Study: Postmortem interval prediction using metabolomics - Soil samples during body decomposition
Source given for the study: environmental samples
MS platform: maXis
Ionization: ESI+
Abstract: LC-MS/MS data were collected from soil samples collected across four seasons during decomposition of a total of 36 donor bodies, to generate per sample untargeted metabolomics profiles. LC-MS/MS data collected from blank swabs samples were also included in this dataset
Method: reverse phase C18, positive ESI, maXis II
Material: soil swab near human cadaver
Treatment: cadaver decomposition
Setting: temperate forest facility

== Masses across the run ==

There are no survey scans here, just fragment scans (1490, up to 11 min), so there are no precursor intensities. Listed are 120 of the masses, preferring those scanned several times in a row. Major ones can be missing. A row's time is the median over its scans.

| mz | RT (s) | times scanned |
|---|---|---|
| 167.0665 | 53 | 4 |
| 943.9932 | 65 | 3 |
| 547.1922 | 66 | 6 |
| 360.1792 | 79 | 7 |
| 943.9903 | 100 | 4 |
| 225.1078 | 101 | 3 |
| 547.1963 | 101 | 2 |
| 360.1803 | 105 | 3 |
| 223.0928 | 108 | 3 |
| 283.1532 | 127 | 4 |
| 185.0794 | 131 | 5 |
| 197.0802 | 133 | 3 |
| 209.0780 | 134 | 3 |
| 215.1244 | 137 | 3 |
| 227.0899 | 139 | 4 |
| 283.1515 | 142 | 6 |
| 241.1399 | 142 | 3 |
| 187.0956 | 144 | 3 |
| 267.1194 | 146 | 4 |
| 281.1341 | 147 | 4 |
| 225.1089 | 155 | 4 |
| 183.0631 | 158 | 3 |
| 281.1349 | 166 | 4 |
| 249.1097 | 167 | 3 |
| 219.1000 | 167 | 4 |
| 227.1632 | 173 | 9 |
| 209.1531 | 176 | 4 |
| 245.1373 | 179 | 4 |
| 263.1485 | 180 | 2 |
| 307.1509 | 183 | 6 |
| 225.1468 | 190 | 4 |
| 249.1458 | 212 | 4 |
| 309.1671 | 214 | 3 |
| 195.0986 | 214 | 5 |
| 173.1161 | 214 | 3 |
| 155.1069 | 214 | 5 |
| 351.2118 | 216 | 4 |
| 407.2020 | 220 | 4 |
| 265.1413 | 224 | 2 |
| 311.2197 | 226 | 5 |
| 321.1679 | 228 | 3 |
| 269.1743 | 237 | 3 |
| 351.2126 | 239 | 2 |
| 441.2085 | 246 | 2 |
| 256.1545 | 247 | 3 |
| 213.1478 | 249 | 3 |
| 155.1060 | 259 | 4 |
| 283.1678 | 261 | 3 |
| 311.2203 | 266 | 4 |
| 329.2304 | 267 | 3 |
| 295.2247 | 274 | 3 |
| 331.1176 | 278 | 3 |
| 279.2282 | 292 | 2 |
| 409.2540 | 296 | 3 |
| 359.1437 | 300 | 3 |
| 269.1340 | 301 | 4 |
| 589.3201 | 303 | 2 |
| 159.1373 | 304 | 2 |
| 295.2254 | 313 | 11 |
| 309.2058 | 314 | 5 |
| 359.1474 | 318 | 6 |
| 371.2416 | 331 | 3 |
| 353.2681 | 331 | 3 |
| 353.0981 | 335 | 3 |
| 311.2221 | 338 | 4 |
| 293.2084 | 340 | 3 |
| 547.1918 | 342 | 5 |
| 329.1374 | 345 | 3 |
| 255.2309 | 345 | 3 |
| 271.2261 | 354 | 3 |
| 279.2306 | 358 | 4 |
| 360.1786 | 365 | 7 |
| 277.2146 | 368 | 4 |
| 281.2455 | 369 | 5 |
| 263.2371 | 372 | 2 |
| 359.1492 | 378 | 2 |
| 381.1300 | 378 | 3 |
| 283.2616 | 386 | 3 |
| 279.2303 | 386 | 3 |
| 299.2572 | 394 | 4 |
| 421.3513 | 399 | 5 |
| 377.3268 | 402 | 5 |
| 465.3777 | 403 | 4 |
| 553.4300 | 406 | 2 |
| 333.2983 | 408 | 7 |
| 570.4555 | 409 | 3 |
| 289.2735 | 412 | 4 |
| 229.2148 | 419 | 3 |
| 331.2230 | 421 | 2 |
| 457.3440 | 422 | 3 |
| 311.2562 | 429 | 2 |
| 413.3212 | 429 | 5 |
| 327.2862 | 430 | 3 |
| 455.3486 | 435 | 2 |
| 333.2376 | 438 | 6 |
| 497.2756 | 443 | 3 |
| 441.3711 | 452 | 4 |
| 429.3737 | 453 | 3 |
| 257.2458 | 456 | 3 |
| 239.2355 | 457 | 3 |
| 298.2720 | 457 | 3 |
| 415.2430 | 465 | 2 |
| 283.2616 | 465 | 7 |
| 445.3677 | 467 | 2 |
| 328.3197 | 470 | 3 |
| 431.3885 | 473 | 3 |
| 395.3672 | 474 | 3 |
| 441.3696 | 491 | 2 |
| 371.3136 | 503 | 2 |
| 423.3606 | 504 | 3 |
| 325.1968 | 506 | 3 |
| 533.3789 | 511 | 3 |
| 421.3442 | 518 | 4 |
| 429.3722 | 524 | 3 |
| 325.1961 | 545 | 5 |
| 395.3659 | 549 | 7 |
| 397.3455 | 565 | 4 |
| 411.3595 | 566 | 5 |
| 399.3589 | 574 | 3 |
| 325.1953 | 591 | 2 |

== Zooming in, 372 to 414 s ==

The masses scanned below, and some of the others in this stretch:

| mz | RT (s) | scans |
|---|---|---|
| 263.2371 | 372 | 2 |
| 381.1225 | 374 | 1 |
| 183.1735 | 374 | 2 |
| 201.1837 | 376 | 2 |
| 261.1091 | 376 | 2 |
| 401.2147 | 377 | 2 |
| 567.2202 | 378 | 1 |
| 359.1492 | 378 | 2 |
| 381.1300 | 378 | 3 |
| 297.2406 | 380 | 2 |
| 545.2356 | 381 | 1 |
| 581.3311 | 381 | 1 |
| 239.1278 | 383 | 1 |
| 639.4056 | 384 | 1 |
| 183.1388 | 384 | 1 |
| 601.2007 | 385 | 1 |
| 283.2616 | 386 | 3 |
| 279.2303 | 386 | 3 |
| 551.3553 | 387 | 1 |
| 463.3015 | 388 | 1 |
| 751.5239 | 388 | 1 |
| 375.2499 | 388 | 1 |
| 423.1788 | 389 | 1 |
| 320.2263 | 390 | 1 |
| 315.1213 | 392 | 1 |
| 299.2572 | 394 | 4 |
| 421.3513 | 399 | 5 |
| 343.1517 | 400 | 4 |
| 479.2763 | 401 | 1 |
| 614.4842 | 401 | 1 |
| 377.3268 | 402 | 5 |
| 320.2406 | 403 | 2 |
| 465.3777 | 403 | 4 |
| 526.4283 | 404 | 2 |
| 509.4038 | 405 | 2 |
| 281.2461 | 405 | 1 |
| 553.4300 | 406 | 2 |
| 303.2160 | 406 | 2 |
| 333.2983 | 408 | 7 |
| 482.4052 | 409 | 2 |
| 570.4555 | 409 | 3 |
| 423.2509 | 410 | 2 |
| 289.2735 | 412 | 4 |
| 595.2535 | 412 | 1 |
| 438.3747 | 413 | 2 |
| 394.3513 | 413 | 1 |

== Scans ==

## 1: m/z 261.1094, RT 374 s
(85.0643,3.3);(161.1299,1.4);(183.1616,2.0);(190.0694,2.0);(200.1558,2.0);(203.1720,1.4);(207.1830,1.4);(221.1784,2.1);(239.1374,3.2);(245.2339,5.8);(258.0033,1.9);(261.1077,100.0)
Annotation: Ion formula probably C13H18NaO4+. Another ion of the same compound would help confirm this.

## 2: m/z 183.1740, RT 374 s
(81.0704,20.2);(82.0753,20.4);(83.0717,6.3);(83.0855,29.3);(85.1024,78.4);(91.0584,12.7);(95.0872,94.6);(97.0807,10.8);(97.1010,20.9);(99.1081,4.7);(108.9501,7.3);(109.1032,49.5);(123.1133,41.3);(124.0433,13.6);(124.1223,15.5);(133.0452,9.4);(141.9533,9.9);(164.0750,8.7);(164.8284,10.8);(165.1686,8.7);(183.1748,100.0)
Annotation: C12H23O+; most likely C12H24O2 as [M+H-H2O]+. No structure assigned. A better scan would help confirm this.
Annotated peaks: 81.0704 C6H9+ loss of C6H14O; 83.0855 C6H11+ loss of C6H12O; 85.1024 C6H13+ loss of C6H10O; 95.0872 C7H11+ loss of C5H12O; 97.1010 C7H13+ loss of C5H10O; 183.1748 C12H23O+ precursor
Structure candidates for C12H24O2 [M+H-H2O]+, most likely first: Dodecanoic acid, CCCCCCCCCCCC(=O)O: 0.23; not listed: 0.77

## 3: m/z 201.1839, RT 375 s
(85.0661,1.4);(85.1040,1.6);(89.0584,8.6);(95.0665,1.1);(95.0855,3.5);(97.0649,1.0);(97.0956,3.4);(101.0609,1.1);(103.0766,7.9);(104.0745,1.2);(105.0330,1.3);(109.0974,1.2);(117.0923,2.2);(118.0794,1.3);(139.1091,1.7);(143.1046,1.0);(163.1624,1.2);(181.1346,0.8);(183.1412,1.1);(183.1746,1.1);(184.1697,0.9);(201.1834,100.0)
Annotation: Comes out with scan 2, and together they fit one molecule, C12H24O2, as [M+H-H2O]+ there and [M+H]+ here. Tentatively Dodecanoic acid, CCCCCCCCCCCC(=O)O or a related isomer (C12H24O2, [M+H]+). Class: Fatty Acyls.
Annotated peaks: 85.0661 C5H9O+ loss of C7H16O; 95.0855 C7H11+; 97.0649 C6H9O+; 101.0609 C5H9O2+ loss of C7H16; 103.0766 C5H11O2+ loss of C7H14; 117.0923 C6H13O2+ loss of C6H12; 183.1746 C12H23O+ loss of H2O; 201.1834 C12H25O2+ precursor

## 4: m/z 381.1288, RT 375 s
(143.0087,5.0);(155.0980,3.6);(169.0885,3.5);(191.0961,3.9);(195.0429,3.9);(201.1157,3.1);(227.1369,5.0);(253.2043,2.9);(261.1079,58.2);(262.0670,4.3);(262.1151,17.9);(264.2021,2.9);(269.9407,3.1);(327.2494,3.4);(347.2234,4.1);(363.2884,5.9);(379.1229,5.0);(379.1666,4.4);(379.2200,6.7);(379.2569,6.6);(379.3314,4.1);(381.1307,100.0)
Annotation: Ion formula probably C20H22NaO6+.
Annotated peaks: 143.0087 C7H4NaO2+; 261.1079 C13H18NaO4+ loss of C7H4O2; 381.1307 C20H22NaO6+ precursor

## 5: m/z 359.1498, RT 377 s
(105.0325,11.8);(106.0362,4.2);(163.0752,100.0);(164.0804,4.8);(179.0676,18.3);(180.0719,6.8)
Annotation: C20H23O6+; most likely C20H22O6 as [M+H]+. No structure assigned. A better scan would help confirm this.
Annotated peaks: 105.0325 C7H5O+; 163.0752 C10H11O2+ loss of C10H12O4

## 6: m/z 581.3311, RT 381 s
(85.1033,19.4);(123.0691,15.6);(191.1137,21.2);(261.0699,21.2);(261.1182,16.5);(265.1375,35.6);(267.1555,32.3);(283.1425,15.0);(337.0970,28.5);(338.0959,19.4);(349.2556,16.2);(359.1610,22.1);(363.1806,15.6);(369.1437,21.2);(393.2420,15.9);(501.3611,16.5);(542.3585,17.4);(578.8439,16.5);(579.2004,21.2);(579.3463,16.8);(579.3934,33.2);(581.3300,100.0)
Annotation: Ion formula probably C29H50NaO10+. Another ion of the same compound would help confirm this.

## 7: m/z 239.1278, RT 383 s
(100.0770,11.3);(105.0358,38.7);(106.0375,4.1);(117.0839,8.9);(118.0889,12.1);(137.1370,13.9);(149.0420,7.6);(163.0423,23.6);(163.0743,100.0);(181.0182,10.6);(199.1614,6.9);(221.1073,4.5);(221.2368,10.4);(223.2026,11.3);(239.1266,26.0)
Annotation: The ion is C13H19O4+. A better scan would help confirm this.

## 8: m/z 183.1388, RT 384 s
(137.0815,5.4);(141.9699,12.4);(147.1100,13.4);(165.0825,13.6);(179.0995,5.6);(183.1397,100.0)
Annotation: Ion formula probably C11H19O2+. A better scan would help confirm this.

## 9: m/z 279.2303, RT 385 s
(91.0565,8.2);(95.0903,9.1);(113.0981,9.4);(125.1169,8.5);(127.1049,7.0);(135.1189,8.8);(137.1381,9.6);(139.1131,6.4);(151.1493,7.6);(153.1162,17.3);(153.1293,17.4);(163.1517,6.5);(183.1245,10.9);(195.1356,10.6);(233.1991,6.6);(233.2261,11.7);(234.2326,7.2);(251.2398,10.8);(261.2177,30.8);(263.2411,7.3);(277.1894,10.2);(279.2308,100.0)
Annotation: Ion formula probably C18H31O2+.

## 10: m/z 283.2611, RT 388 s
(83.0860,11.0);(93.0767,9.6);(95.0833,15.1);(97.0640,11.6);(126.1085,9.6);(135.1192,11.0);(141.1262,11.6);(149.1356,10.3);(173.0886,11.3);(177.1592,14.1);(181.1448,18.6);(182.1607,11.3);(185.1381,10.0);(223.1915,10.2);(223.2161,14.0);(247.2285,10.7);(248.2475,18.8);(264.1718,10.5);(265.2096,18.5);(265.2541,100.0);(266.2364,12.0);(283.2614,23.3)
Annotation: Tentatively the lipid FA 18:1 (C18H34O2, [M+H]+).

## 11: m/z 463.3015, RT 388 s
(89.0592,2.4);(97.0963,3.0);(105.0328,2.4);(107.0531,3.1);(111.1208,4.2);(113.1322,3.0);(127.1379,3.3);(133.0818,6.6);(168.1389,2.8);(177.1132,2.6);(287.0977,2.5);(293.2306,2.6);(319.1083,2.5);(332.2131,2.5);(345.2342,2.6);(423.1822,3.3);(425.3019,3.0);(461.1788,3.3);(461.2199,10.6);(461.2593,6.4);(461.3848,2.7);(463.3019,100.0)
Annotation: Fragments with one fitting formula: 113.1322 C8H17+, 89.0592 C4H9O2+. Formula: undetermined. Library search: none.

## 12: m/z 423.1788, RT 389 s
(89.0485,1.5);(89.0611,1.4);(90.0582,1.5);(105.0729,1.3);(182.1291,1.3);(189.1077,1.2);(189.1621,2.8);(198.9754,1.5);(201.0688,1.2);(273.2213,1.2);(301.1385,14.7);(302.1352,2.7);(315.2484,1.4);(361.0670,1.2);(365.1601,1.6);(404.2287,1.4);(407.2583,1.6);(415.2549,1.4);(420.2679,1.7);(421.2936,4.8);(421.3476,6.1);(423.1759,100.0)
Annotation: Fragments with one fitting formula: 89.0611 C4H9O2+. Formula: undetermined. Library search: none.

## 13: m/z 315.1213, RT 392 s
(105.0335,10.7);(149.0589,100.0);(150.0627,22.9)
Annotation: Likely Diethylene glycol dibenzoate, O=C(OCCOCCOC(=O)c1ccccc1)c1ccccc1 (C18H18O5, [M+H]+). A better scan would help confirm this.
Annotated peaks: 105.0335 C7H5O+ benzoyl; 149.0589 C9H9O2+ (*CCOC(=O)c1ccccc1)
Structure candidates for C18H18O5 [M+H]+, most likely first: Diethylene glycol dibenzoate, O=C(OCCOCCOC(=O)c1ccccc1)c1ccccc1: 0.87; not listed: 0.13

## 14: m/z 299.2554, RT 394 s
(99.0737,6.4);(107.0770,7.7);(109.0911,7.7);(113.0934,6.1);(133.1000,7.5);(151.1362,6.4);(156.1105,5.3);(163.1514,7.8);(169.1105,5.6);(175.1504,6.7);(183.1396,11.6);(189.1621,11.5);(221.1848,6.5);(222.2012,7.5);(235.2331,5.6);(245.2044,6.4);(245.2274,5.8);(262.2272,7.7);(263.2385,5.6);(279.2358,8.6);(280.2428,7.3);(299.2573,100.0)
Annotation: Ion formula probably C18H35O3+. A better scan would help confirm this.

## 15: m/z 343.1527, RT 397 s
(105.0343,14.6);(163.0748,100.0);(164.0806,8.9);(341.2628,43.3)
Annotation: Likely Di(propylene glycol) dibenzoate, CC(COCC(C)OC(=O)c1ccccc1)OC(=O)c1ccccc1 (C20H22O5, [M+H]+). A better scan would help confirm this.
Annotated peaks: 105.0343 C7H5O+ benzoyl; 163.0748 C10H11O2+ (*CC(C)OC(=O)c1ccccc1)
Structure candidates for C20H22O5 [M+H]+, most likely first: Di(propylene glycol) dibenzoate, CC(COCC(C)OC(=O)c1ccccc1)OC(=O)c1ccccc1: 0.77; 2-(2-benzoyloxypropoxy)propyl benzoate, CC(COC(=O)c1ccccc1)OCC(C)OC(=O)c1ccccc1: 0.03; not listed: 0.20

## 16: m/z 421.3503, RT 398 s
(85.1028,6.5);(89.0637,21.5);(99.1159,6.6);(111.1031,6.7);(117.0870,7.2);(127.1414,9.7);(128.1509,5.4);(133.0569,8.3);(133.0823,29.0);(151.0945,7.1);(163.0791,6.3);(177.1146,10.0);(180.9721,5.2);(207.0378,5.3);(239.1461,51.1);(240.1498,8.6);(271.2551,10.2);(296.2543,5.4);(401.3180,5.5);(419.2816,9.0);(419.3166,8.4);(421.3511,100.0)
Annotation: Ion formula probably C23H49O6+.

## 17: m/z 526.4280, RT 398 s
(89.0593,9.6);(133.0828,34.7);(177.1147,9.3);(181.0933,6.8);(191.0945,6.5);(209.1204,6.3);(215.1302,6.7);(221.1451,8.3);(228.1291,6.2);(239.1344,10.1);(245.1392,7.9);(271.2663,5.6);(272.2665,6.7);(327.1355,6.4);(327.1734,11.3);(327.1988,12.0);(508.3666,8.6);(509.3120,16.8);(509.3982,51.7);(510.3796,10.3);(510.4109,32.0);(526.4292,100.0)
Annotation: Ion formula probably C27H60NO8+. A better scan would help confirm this.

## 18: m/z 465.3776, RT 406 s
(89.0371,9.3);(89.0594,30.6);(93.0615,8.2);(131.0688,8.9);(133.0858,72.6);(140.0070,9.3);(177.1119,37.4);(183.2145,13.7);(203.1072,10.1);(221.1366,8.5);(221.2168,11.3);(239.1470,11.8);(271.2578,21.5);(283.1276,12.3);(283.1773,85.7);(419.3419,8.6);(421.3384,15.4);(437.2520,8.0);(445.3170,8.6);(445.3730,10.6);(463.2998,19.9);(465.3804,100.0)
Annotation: Ion formula probably C25H53O7+.
Annotated peaks: 89.0371 C7H5+; 131.0688 C6H11O3+; 239.1470 C10H23O6+; 283.1773 C12H27O7+ loss of C13H26; 465.3804 C25H53O7+ precursor
Structure candidates for C25H52O7 [M+H]+, most likely first: CCCCCCCCCCCCCOCCOCCOCCOCCOCCOCCO: 0.37; CCCCCCCCC(CCCC)OCCOCCOCCOCCOCCOCCO: 0.05; CC(C)CCCCCCCCCCOCCOCCOCCOCCOCCOCCO: 0.04; CCCCCCCC(CCCCC)OCCOCCOCCOCCOCCOCCO: 0.03; CCCCCCC(CCCCC)COCCOCCOCCOCCOCCOCCO: 0.03; not listed: 0.48

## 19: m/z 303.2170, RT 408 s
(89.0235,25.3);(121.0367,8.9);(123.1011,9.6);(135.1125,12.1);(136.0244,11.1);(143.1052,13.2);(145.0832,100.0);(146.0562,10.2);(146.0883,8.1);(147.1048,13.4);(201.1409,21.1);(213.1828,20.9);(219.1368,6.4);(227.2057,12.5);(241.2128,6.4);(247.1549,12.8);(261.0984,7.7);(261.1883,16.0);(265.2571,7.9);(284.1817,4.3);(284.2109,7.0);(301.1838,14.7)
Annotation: The ion is C16H31O5+. A better scan would help confirm this. Much of the strong signal is not assigned to this ion.

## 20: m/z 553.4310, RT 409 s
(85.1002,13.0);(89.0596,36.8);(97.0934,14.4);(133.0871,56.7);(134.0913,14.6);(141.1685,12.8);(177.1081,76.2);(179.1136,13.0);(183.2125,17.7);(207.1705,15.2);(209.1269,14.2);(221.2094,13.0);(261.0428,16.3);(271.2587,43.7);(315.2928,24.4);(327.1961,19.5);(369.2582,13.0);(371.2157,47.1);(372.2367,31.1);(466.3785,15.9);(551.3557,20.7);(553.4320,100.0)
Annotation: The ion is C29H61O9+. A better scan would help confirm this. Much of the strong signal is not assigned to this ion.

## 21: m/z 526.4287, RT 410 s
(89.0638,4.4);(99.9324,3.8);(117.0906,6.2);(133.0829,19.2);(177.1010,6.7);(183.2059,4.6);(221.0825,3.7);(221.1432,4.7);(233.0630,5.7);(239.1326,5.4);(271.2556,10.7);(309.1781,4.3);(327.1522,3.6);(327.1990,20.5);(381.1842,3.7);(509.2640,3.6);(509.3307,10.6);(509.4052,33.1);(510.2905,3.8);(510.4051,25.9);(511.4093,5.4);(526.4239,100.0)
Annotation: Mass differences fit NH3 to 509.4052. Formula: undetermined. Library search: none.

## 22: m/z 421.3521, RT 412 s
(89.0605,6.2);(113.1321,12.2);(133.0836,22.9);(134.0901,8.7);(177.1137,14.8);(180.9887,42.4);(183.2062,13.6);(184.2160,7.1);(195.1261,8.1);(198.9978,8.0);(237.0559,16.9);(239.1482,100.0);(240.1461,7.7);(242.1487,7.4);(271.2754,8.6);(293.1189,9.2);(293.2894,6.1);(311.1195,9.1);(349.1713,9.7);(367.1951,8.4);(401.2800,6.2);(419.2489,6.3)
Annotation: C23H49O6+; most likely C23H48O6 as [M+H]+. No structure assigned. A better scan would help confirm this.
Annotated peaks: 113.1321 C8H17+; 239.1482 C10H23O6+ loss of C13H26
Structure candidates for C23H48O6 [M+H]+, most likely first: 2-[2-[2-[2-(2-tridecoxyethoxy)ethoxy]ethoxy]ethoxy]ethanol, CCCCCCCCCCCCCOCCOCCOCCOCCOCCO: 0.27; CCCCCCCC(CCCCC)OCCOCCOCCOCCOCCO: 0.04; CCCCCCCOCCOCCOCCOCCOCCOCCCCCC: 0.03; CCCCCCCCOCCOCCOCCOCCOCCOCCCCC: 0.03; CCCCCCCCC(CCCC)OCCOCCOCCOCCOCCO: 0.03; not listed: 0.60

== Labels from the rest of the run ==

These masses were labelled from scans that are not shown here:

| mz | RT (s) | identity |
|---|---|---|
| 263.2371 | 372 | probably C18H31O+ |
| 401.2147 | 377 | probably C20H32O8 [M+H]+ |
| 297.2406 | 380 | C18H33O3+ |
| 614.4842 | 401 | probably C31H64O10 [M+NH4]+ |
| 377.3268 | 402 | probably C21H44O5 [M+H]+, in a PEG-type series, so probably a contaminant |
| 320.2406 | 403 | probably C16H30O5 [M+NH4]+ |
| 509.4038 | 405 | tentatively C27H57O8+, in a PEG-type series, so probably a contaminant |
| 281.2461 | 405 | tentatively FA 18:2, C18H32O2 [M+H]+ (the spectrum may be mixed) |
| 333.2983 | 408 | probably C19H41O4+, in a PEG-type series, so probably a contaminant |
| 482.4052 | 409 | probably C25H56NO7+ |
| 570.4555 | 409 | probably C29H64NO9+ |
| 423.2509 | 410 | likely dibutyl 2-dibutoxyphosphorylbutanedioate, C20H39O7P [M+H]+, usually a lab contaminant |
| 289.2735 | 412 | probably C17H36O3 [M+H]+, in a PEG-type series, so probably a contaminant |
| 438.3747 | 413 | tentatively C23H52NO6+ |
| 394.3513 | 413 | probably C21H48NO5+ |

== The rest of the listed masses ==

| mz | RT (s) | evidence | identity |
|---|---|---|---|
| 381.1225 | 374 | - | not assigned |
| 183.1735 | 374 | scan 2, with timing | probably [M+H-H2O]+ of the molecule that gives 201.1837 (tentatively Dodecanoic acid or an isomer) |
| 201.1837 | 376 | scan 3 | tentatively Dodecanoic acid or an isomer, C12H24O2 [M+H]+ |
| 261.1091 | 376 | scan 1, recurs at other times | tentatively C13H18NaO4+ (perhaps background, or a peak's tail) |
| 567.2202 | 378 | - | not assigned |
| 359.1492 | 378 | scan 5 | probably C20H22O6 [M+H]+ |
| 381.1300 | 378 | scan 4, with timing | probably [M+Na]+ of the molecule that gives 359.1492 (C20H22O6) |
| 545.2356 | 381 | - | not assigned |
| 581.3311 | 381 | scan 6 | tentatively C29H50NaO10+ |
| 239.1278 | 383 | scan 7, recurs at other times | probably C13H19O4+ (perhaps background, or a peak's tail) |
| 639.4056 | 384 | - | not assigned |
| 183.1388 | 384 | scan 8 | tentatively C11H19O2+ |
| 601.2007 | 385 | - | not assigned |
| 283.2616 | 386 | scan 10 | tentatively FA 18:1, C18H34O2 [M+H]+ |
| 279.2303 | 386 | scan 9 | tentatively C18H31O2+ |
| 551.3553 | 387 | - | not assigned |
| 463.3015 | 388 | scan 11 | not assigned |
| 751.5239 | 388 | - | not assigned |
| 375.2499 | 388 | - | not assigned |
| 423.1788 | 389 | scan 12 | not assigned |
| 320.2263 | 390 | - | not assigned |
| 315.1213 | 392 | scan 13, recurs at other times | likely Diethylene glycol dibenzoate, C18H18O5 [M+H]+, usually a lab contaminant (perhaps background, or a peak's tail) |
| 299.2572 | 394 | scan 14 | tentatively C18H35O3+ |
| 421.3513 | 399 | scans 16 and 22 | probably C23H48O6 [M+H]+, in a PEG-type series, so probably a contaminant |
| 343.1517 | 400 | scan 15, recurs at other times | likely Di(propylene glycol) dibenzoate, C20H22O5 [M+H]+, usually a lab contaminant (perhaps background, or a peak's tail) |
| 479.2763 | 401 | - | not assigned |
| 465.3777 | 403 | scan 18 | tentatively C25H53O7+, in a PEG-type series, so probably a contaminant |
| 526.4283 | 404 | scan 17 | tentatively C27H60NO8+ |
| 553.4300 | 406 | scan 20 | probably C29H61O9+ (the spectrum may be mixed), in a PEG-type series, so probably a contaminant |
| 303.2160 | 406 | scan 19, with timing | probably [M+H]+ of the molecule that gives 320.2406 (C16H30O5) |
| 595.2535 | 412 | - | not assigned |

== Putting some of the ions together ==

- At 376 s, 2 masses probably come from one molecule, tentatively Dodecanoic acid or an isomer (C12H24O2): 201.1837 [M+H]+ and 183.1735 [M+H-H2O]+.
- At 378 s, 2 masses probably come from one molecule, C20H22O6: 359.1492 [M+H]+ and 381.1300 [M+Na]+.
- At 403 s, 2 masses probably come from one molecule, C16H30O5: 320.2406 [M+NH4]+ and 303.2160 [M+H]+.